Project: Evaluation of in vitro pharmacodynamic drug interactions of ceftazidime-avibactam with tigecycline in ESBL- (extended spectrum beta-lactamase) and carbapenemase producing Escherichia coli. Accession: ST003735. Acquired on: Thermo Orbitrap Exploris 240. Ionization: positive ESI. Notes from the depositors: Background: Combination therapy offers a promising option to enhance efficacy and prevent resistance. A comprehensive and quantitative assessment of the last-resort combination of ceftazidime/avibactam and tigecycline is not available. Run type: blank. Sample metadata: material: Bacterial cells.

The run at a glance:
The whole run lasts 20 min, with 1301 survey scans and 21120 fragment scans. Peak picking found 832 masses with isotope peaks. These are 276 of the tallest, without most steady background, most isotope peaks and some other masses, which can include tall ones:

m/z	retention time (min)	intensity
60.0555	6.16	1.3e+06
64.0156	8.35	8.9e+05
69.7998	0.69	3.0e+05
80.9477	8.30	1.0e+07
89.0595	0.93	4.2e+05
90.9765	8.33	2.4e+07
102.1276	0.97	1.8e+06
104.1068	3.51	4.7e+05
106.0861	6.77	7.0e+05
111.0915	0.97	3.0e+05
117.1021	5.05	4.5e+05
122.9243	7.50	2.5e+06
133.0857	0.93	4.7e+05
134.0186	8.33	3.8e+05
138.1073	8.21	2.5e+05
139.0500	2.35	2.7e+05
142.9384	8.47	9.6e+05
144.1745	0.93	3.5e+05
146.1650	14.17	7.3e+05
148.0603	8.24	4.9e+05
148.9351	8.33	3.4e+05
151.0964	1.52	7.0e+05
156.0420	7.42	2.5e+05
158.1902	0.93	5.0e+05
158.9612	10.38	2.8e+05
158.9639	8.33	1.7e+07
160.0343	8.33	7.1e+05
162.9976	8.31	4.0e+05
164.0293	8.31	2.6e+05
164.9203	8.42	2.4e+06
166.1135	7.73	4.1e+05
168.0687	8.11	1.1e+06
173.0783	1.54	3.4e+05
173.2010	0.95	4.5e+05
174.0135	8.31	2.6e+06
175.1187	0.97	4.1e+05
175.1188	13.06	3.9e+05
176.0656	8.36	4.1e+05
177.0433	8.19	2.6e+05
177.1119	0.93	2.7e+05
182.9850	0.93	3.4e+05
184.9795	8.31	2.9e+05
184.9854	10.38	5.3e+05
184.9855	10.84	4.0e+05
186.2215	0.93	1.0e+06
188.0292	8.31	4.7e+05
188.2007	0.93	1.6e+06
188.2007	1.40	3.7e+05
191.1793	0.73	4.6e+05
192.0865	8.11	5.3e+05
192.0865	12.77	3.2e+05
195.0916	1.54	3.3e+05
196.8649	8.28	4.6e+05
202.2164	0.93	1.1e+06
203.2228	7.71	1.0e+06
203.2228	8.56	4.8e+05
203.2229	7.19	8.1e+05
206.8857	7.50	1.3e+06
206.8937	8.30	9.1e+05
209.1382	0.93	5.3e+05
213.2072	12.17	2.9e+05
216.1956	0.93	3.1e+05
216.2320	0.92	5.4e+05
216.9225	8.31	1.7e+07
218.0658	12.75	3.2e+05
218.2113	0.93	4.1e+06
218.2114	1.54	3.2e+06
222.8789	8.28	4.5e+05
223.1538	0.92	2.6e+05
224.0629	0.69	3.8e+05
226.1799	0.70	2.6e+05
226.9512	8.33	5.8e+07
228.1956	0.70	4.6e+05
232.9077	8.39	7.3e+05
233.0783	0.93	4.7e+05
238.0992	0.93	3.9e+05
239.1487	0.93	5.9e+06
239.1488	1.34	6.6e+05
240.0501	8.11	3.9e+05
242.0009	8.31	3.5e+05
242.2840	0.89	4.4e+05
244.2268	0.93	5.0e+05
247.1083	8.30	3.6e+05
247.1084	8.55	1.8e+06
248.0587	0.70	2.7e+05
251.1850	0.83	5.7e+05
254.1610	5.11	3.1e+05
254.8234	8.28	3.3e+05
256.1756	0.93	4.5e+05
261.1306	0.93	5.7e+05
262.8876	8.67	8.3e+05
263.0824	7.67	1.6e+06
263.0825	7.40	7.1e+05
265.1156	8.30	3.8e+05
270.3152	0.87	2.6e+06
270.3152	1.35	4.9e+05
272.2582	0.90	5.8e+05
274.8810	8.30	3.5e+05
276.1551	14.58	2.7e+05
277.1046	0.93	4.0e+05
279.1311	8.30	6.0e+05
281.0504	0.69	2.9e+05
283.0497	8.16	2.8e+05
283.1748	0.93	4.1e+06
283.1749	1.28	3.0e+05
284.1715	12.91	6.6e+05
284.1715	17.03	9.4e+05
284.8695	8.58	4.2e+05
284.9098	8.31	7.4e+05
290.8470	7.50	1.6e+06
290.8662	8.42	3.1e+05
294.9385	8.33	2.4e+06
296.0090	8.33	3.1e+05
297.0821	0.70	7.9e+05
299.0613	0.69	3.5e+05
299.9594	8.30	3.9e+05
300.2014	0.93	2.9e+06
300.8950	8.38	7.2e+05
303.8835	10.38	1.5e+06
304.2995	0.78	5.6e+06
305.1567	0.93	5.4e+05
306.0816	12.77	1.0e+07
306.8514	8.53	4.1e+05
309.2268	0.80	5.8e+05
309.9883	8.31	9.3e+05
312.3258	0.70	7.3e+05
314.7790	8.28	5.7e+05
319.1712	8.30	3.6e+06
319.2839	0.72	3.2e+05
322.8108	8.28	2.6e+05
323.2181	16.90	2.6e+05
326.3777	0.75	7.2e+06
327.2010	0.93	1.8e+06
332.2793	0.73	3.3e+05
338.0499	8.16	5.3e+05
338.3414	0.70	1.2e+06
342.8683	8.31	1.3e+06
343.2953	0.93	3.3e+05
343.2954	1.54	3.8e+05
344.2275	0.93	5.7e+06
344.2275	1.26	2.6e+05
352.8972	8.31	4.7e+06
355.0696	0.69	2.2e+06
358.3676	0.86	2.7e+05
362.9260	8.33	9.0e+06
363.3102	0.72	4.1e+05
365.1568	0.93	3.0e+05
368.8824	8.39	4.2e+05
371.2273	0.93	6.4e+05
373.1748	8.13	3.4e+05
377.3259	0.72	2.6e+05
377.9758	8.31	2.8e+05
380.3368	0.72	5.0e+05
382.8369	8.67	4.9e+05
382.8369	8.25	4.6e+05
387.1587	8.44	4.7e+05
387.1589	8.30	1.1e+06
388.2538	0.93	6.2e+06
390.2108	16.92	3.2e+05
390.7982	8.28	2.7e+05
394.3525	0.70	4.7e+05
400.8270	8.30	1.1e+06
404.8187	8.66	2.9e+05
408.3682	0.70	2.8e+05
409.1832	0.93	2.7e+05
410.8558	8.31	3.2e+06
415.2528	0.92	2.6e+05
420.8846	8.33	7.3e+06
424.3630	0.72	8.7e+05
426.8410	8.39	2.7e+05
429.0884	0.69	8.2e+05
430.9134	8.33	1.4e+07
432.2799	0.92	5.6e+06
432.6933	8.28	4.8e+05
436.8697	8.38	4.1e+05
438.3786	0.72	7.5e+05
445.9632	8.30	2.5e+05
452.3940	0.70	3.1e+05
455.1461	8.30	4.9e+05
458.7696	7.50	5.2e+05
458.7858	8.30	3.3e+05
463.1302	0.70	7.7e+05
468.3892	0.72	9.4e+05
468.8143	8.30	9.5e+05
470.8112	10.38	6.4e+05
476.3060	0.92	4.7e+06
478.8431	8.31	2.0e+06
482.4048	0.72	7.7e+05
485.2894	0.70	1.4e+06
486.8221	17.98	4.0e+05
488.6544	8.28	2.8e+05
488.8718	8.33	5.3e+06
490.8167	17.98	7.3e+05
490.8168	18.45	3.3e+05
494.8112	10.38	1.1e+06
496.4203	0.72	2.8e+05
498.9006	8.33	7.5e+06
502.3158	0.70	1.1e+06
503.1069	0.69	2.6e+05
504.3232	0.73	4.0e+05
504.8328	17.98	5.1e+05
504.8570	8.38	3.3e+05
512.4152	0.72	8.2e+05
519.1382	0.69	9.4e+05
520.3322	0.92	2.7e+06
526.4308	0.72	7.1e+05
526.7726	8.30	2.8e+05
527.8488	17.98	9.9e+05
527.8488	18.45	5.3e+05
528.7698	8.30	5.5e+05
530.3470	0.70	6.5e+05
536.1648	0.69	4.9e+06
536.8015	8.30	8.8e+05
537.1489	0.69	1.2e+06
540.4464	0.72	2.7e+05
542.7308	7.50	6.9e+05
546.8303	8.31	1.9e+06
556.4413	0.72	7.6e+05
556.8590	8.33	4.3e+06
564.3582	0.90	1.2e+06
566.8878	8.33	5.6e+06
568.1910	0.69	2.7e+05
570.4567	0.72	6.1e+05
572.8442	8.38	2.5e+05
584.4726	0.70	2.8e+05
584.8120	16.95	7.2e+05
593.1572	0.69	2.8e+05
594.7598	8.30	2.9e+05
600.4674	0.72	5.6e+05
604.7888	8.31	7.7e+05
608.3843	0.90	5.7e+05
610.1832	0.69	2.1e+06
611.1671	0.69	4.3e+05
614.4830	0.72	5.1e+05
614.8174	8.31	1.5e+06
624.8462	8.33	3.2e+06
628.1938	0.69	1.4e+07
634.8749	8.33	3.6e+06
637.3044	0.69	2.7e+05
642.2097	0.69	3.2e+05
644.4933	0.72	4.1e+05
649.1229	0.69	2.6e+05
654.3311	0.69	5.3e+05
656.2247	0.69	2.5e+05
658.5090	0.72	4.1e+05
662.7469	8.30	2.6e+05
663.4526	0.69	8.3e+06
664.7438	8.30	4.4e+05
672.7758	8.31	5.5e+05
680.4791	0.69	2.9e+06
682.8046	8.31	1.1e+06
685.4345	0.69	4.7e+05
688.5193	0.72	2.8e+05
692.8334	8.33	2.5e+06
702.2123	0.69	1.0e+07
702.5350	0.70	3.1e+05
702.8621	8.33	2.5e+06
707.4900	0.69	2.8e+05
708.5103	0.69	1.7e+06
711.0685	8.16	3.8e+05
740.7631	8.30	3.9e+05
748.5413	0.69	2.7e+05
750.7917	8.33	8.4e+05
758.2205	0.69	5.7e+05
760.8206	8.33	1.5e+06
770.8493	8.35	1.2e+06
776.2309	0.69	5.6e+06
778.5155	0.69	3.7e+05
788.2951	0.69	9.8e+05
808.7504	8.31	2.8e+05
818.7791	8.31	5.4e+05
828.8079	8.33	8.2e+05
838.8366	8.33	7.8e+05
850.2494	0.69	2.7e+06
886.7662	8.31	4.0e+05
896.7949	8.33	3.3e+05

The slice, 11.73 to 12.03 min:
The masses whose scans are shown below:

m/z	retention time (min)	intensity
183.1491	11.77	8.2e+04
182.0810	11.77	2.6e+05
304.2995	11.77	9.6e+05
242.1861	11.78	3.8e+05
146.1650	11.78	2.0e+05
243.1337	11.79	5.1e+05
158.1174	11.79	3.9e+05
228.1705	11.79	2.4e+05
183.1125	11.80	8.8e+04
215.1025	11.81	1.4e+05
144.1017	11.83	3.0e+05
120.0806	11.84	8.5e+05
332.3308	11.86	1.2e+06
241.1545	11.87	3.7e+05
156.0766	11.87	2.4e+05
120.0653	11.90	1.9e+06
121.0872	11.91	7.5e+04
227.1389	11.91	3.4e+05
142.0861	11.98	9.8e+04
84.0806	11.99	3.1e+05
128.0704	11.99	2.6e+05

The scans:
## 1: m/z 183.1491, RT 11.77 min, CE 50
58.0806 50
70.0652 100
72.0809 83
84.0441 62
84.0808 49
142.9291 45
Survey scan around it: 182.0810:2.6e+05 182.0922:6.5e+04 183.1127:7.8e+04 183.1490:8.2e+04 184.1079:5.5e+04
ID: Ion formula C10H19N2O+; adduct and structure open. (p = 0.99).
Peak formulas, by exact mass:
84.0808 C5H10N+ loss of C5H9NO
84.0441 C4H6NO+ loss of C6H13N
72.0809 C4H10N+
70.0652 C4H8N+

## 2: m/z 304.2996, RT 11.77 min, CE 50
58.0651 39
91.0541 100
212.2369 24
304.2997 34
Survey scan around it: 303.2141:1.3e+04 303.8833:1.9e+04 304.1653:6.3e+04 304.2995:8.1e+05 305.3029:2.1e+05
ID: Ion formula C21H38N+; adduct and structure open. (p = 1.00). Class: Benzene and substituted derivatives.
Peak formulas, by exact mass:
304.2997 C21H38N+ (precursor)
212.2369 C14H30N+ loss of C7H8
91.0541 C7H7+
58.0651 C3H8N+

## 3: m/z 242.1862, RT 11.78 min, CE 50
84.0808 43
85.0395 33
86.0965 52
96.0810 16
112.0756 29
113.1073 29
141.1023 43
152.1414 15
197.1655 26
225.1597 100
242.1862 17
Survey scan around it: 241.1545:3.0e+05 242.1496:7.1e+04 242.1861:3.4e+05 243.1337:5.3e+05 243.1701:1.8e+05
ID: Likely formula C12H23N3O2 ([M+H]+, ion C12H24N3O2+). (p = 0.74).
Candidates for C12H23N3O2 [M+H]+, with the chance of each:
3-(4-aminobutyl)-6-(2-methylpropyl)piperazine-2,5-dione, CC(C)CC1NC(=O)C(CCCCN)NC1=O 34%
3-(4-aminobutyl)-6-[(2S)-butan-2-yl]piperazine-2,5-dione, CCC(C)C1NC(=O)C(CCCCN)NC1=O (in silico) 12%
none of these 54%
Peak formulas, by exact mass:
242.1862 C12H24N3O2+ (precursor)
225.1597 C12H21N2O2+ loss of NH3
197.1655 C11H21N2O+ loss of CH3NO
141.1023 C7H13N2O+
113.1073 C6H13N2+
112.0756 C6H10NO+
96.0810 C6H10N+
86.0965 C5H12N+
85.0395 C3H5N2O+
84.0808 C5H10N+

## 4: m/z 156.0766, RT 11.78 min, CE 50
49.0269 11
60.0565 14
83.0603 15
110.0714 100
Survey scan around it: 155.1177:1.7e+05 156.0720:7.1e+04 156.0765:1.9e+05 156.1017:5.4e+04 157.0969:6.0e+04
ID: Likely formula C6H9N3O2 ([M+H]+, ion C6H10N3O2+). (p = 1.00).
Candidates for C6H9N3O2 [M+H]+, with the chance of each:
histidine, NC(Cc1c[nH]cn1)C(=O)O 45%
none of these 55%
Peak formulas, by exact mass:
110.0714 C5H8N3+ loss of CH2O2
83.0603 C4H7N2+ loss of C2H3NO2

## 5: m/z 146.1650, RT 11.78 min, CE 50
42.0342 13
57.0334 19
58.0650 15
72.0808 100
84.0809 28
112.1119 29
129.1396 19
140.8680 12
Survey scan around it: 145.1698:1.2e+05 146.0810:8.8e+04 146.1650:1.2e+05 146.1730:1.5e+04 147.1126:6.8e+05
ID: [M+H]+, C7H19N3, NCCCCNCCCN, spermidine [level 2].
Peak formulas, by exact mass:
72.0808 C4H10N+ loss of C3H10N2
58.0650 C3H8N+ loss of C4H12N2

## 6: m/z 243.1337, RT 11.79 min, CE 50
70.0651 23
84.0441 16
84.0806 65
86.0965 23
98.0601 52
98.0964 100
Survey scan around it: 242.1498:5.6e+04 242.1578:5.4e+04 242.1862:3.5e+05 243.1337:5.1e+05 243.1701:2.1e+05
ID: Ion formula C11H19N2O4+; adduct and structure open. (p = 0.99).
Peak formulas, by exact mass:
98.0964 C6H12N+
98.0601 C5H8NO+
86.0965 C5H12N+
84.0806 C5H10N+
84.0441 C4H6NO+
70.0651 C4H8N+

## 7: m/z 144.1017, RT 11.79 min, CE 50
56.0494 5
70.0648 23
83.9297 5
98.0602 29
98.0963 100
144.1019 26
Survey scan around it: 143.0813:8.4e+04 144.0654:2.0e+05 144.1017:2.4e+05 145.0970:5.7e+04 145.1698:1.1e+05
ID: Ion formula C7H14NO2+; adduct and structure open. (p = 1.00).
Peak formulas, by exact mass:
144.1019 C7H14NO2+ (precursor)
98.0963 C6H12N+ loss of CH2O2
98.0602 C5H8NO+ loss of C2H6O
70.0648 C4H8N+ loss of C3H6O2
56.0494 C3H6N+ loss of C4H8O2

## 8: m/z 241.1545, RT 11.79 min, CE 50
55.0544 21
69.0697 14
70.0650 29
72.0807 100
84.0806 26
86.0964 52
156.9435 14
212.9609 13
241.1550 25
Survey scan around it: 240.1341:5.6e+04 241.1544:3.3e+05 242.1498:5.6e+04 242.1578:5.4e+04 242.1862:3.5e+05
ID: Ion formula C12H21N2O3+; adduct and structure open. (p = 1.00).
Peak formulas, by exact mass:
241.1550 C12H21N2O3+ (precursor)
86.0964 C5H12N+
84.0806 C5H10N+
72.0807 C4H10N+
70.0650 C4H8N+
69.0697 C5H9+
55.0544 C4H7+

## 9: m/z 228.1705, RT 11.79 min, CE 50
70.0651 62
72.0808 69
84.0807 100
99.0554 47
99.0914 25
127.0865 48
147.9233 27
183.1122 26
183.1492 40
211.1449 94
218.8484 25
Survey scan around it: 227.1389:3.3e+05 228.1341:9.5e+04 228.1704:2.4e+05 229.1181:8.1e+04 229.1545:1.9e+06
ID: Ion formula C11H22N3O2+; adduct and structure open. (p = 0.97).
Peak formulas, by exact mass:
211.1449 C11H19N2O2+ loss of NH3
183.1492 C10H19N2O+ loss of CH3NO
183.1122 C9H15N2O2+ loss of C2H7N
127.0865 C6H11N2O+
99.0914 C5H11N2+
99.0554 C4H7N2O+
84.0807 C5H10N+
72.0808 C4H10N+
70.0651 C4H8N+

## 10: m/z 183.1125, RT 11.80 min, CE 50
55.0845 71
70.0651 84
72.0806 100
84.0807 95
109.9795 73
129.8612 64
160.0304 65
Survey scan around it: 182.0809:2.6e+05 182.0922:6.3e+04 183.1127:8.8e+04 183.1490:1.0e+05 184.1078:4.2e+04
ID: Ion formula C9H15N2O2+; adduct and structure open. (p = 0.92).
Peak formulas, by exact mass:
84.0807 C5H10N+ loss of C4H5NO2
72.0806 C4H10N+
70.0651 C4H8N+

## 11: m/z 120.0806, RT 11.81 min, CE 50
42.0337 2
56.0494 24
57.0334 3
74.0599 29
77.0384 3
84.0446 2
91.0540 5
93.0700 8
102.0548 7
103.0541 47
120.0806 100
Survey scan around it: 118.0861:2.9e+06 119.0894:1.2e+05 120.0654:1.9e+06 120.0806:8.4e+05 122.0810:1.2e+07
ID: Ion formula C8H10N+; adduct and structure open. Possibly formed in the source. (p = 1.00).
Peak formulas, by exact mass:
120.0806 C8H10N+ (precursor)
103.0541 C8H7+ loss of NH3
93.0700 C7H9+ loss of HCN
91.0540 C7H7+ loss of CH3N
77.0384 C6H5+ loss of C2H5N
56.0494 C3H6N+ loss of C5H4
42.0337 C2H4N+ loss of C6H6

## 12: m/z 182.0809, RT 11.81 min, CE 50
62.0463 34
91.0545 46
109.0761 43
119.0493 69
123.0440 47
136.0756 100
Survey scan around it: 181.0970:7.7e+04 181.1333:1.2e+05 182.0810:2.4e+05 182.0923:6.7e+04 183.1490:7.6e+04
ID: Tyrosine, NC(Cc1ccc(O)cc1)C(=O)O; C9H11NO3, [M+H]+. No standard was run. (p = 0.91).
Candidates for C9H11NO3 [M+H]+, with the chance of each:
Tyrosine, NC(Cc1ccc(O)cc1)C(=O)O 91%
none of these 9%
Peak formulas, by exact mass:
136.0756 C8H10NO+ tyrosine immonium
123.0440 C7H7O2+ loss of C2H5NO
119.0493 C8H7O+ loss of CH5NO2
91.0545 C7H7+ benzyl/tropylium

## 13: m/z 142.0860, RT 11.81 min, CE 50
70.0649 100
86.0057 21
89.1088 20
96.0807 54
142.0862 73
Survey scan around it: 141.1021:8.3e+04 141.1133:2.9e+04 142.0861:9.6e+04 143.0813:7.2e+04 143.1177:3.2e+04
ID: Ion formula C7H12NO2+; adduct and structure open. (p = 1.00).
Peak formulas, by exact mass:
142.0862 C7H12NO2+ (precursor)
96.0807 C6H10N+ loss of CH2O2
70.0649 C4H8N+ loss of C3H4O2

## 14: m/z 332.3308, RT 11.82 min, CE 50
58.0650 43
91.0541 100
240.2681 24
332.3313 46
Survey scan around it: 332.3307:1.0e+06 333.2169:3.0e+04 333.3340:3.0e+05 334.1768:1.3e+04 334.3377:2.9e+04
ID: Ion formula C23H42N+; adduct and structure open. (p = 1.00).
Peak formulas, by exact mass:
332.3313 C23H42N+ (precursor)
240.2681 C16H34N+ loss of C7H8
91.0541 C7H7+
58.0650 C3H8N+

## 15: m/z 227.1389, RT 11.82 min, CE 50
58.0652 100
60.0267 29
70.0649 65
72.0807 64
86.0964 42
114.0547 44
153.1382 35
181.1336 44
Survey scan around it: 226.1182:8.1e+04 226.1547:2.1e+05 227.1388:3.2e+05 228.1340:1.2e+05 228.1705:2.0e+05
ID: Likely formula C11H18N2O3 ([M+H]+, ion C11H19N2O3+). (p = 0.93).
Candidates for C11H18N2O3 [M+H]+, with the chance of each:
cyclo(L-Leu-L-4-Hyp), CC(C)CC1NC(=O)C2CC(O)CN2C1=O 12%
CC(C)CC1NC(=O)C2C(O)CCN2C1=O 10%
CCC(C)C1NC(=O)C2C(O)CCN2C1=O 7%
CCC(C)C1NC(=O)C2CCC(O)N2C1=O 4%
Staphyloamide A, CCC(C)C1NC(=O)C2(O)CCCN2C1=O 4%
none of these 63%
Peak formulas, by exact mass:
181.1336 C10H17N2O+ loss of CH2O2
153.1382 C9H17N2+ loss of C2H2O3
114.0547 C5H8NO2+
86.0964 C5H12N+
72.0807 C4H10N+
70.0649 C4H8N+
58.0652 C3H8N+

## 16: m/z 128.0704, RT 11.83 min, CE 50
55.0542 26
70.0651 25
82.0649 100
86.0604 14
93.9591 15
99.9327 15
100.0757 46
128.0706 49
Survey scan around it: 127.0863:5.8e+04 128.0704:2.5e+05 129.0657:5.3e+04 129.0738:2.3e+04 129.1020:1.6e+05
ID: Ion formula C6H10NO2+; adduct and structure open. (p = 1.00).
Peak formulas, by exact mass:
128.0706 C6H10NO2+ (precursor)
100.0757 C5H10NO+ loss of CO
86.0604 C4H8NO+ loss of C2H2O
82.0649 C5H8N+ loss of CH2O2
70.0651 C4H8N+ loss of C2H2O2
55.0542 C4H7+ loss of C2H3NO2

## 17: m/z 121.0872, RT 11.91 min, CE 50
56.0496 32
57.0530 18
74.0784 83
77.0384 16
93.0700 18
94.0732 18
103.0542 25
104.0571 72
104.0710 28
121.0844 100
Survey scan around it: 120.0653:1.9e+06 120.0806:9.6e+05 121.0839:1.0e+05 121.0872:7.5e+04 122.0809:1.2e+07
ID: Fragments with one fitting formula: 93.0700 C7H9+, 77.0384 C6H5+, 56.0496 C3H6N+. The spectrum may be mixed.

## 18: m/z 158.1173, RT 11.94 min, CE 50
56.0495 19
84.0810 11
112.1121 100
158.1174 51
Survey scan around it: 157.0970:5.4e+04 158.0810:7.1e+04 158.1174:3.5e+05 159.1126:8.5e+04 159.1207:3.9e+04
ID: Likely formula C8H15NO2 ([M+H]+, ion C8H16NO2+). (p = 0.72). Class: Carboxylic acids and derivatives.
Peak formulas, by exact mass:
158.1174 C8H16NO2+ (precursor)
112.1121 C7H14N+ loss of CH2O2
84.0810 C5H10N+ loss of C3H6O2
56.0495 C3H6N+

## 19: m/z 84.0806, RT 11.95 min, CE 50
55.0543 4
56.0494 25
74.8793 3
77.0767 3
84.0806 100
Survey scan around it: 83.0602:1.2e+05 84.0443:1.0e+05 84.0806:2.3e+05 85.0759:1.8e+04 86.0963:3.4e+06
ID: Likely formula C5H9N ([M+H]+, ion C5H10N+). (p = 0.73).
Candidates for C5H9N [M+H]+, with the chance of each:
Pentanenitrile, CCCCC#N 16%
2-Methylbutyronitrile, CCC(C)C#N 9%
2-methyl-1-azabicyclo[1.1.1]pentane, CC1C2CN1C2 5%
none of these 70%
Peak formulas, by exact mass:
84.0806 C5H10N+ (precursor)
56.0494 C3H6N+ loss of C2H4
55.0543 C4H7+ loss of CH3N

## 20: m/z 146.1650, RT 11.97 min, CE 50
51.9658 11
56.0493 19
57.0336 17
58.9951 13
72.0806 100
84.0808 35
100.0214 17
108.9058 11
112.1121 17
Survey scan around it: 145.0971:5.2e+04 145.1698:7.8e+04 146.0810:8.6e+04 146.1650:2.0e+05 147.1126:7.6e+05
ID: [M+H]+ of C7H19N3; best candidate, uncertain: spermidine, NCCCCNCCCN.

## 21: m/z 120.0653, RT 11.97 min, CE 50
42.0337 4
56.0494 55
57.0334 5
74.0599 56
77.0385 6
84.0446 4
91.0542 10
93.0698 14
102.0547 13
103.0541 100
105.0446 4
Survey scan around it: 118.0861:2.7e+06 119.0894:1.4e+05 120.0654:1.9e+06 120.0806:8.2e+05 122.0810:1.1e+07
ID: Ion formula C4H10NO3+; adduct and structure open. (p = 1.00). Class: Carboxylic acids and derivatives.
Peak formulas, by exact mass:
102.0547 C4H8NO2+ loss of H2O
74.0599 C3H8NO+ loss of CH2O2
57.0334 C3H5O+ loss of CH5NO2
56.0494 C3H6N+ loss of CH2O2 + H2O
42.0337 C2H4N+ loss of C2H6O3

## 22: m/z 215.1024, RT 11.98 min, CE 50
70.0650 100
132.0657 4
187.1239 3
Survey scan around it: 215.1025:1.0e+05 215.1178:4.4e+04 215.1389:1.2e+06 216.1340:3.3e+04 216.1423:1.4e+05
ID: Likely formula C9H14N2O4 ([M+H]+, ion C9H15N2O4+). (p = 0.88) The spectrum may be mixed.
Peak formulas, by exact mass:
70.0650 C4H8N+

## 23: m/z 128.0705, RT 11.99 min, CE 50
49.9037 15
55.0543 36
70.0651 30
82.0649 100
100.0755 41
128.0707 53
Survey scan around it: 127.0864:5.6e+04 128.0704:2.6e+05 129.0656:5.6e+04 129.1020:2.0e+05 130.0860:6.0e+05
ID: Likely formula C6H9NO2 ([M+H]+, ion C6H10NO2+). (p = 0.85).
Peak formulas, by exact mass:
128.0707 C6H10NO2+ (precursor)
100.0755 C5H10NO+ loss of CO
82.0649 C5H8N+ loss of CH2O2
70.0651 C4H8N+ loss of C2H2O2
55.0543 C4H7+ loss of C2H3NO2

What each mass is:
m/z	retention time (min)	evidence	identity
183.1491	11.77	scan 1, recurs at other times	C10H19N2O+ (perhaps background, or a peak's tail)
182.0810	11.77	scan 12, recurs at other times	Tyrosine, C9H11NO3 [M+H]+ (perhaps background, or a peak's tail)
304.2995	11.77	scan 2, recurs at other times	C21H38N+ (perhaps background, or a peak's tail)
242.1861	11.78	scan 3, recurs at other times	probably C12H23N3O2 [M+H]+ (perhaps background, or a peak's tail)
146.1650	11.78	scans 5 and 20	putatively spermidine, C7H19N3 [M+H]+
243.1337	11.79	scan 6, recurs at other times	C11H19N2O4+ (perhaps background, or a peak's tail)
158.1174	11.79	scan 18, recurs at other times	probably C8H15NO2 [M+H]+ (perhaps background, or a peak's tail)
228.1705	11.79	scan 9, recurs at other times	C11H22N3O2+ (perhaps background, or a peak's tail)
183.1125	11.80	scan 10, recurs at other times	C9H15N2O2+ (perhaps background, or a peak's tail)
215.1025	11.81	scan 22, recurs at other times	probably C9H14N2O4 [M+H]+ (the spectrum may be mixed) (perhaps background, or a peak's tail)
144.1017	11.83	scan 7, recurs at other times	C7H14NO2+ (perhaps background, or a peak's tail)
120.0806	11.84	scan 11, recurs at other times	C8H10N+ (perhaps background, or a peak's tail)
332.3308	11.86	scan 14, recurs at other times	C23H42N+ (perhaps background, or a peak's tail)
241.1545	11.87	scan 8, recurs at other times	C12H21N2O3+ (perhaps background, or a peak's tail)
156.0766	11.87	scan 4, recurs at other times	probably C6H9N3O2 [M+H]+ (perhaps background, or a peak's tail)
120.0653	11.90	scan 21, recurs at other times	C4H10NO3+ (perhaps background, or a peak's tail)
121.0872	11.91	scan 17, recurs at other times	unassigned (perhaps background, or a peak's tail)
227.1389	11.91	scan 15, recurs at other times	probably C11H18N2O3 [M+H]+ (perhaps background, or a peak's tail)
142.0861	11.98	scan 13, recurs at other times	C7H12NO2+ (perhaps background, or a peak's tail)
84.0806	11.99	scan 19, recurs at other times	probably C5H9N [M+H]+ (perhaps background, or a peak's tail)
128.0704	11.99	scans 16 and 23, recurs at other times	probably C6H9NO2 [M+H]+ (perhaps background, or a peak's tail)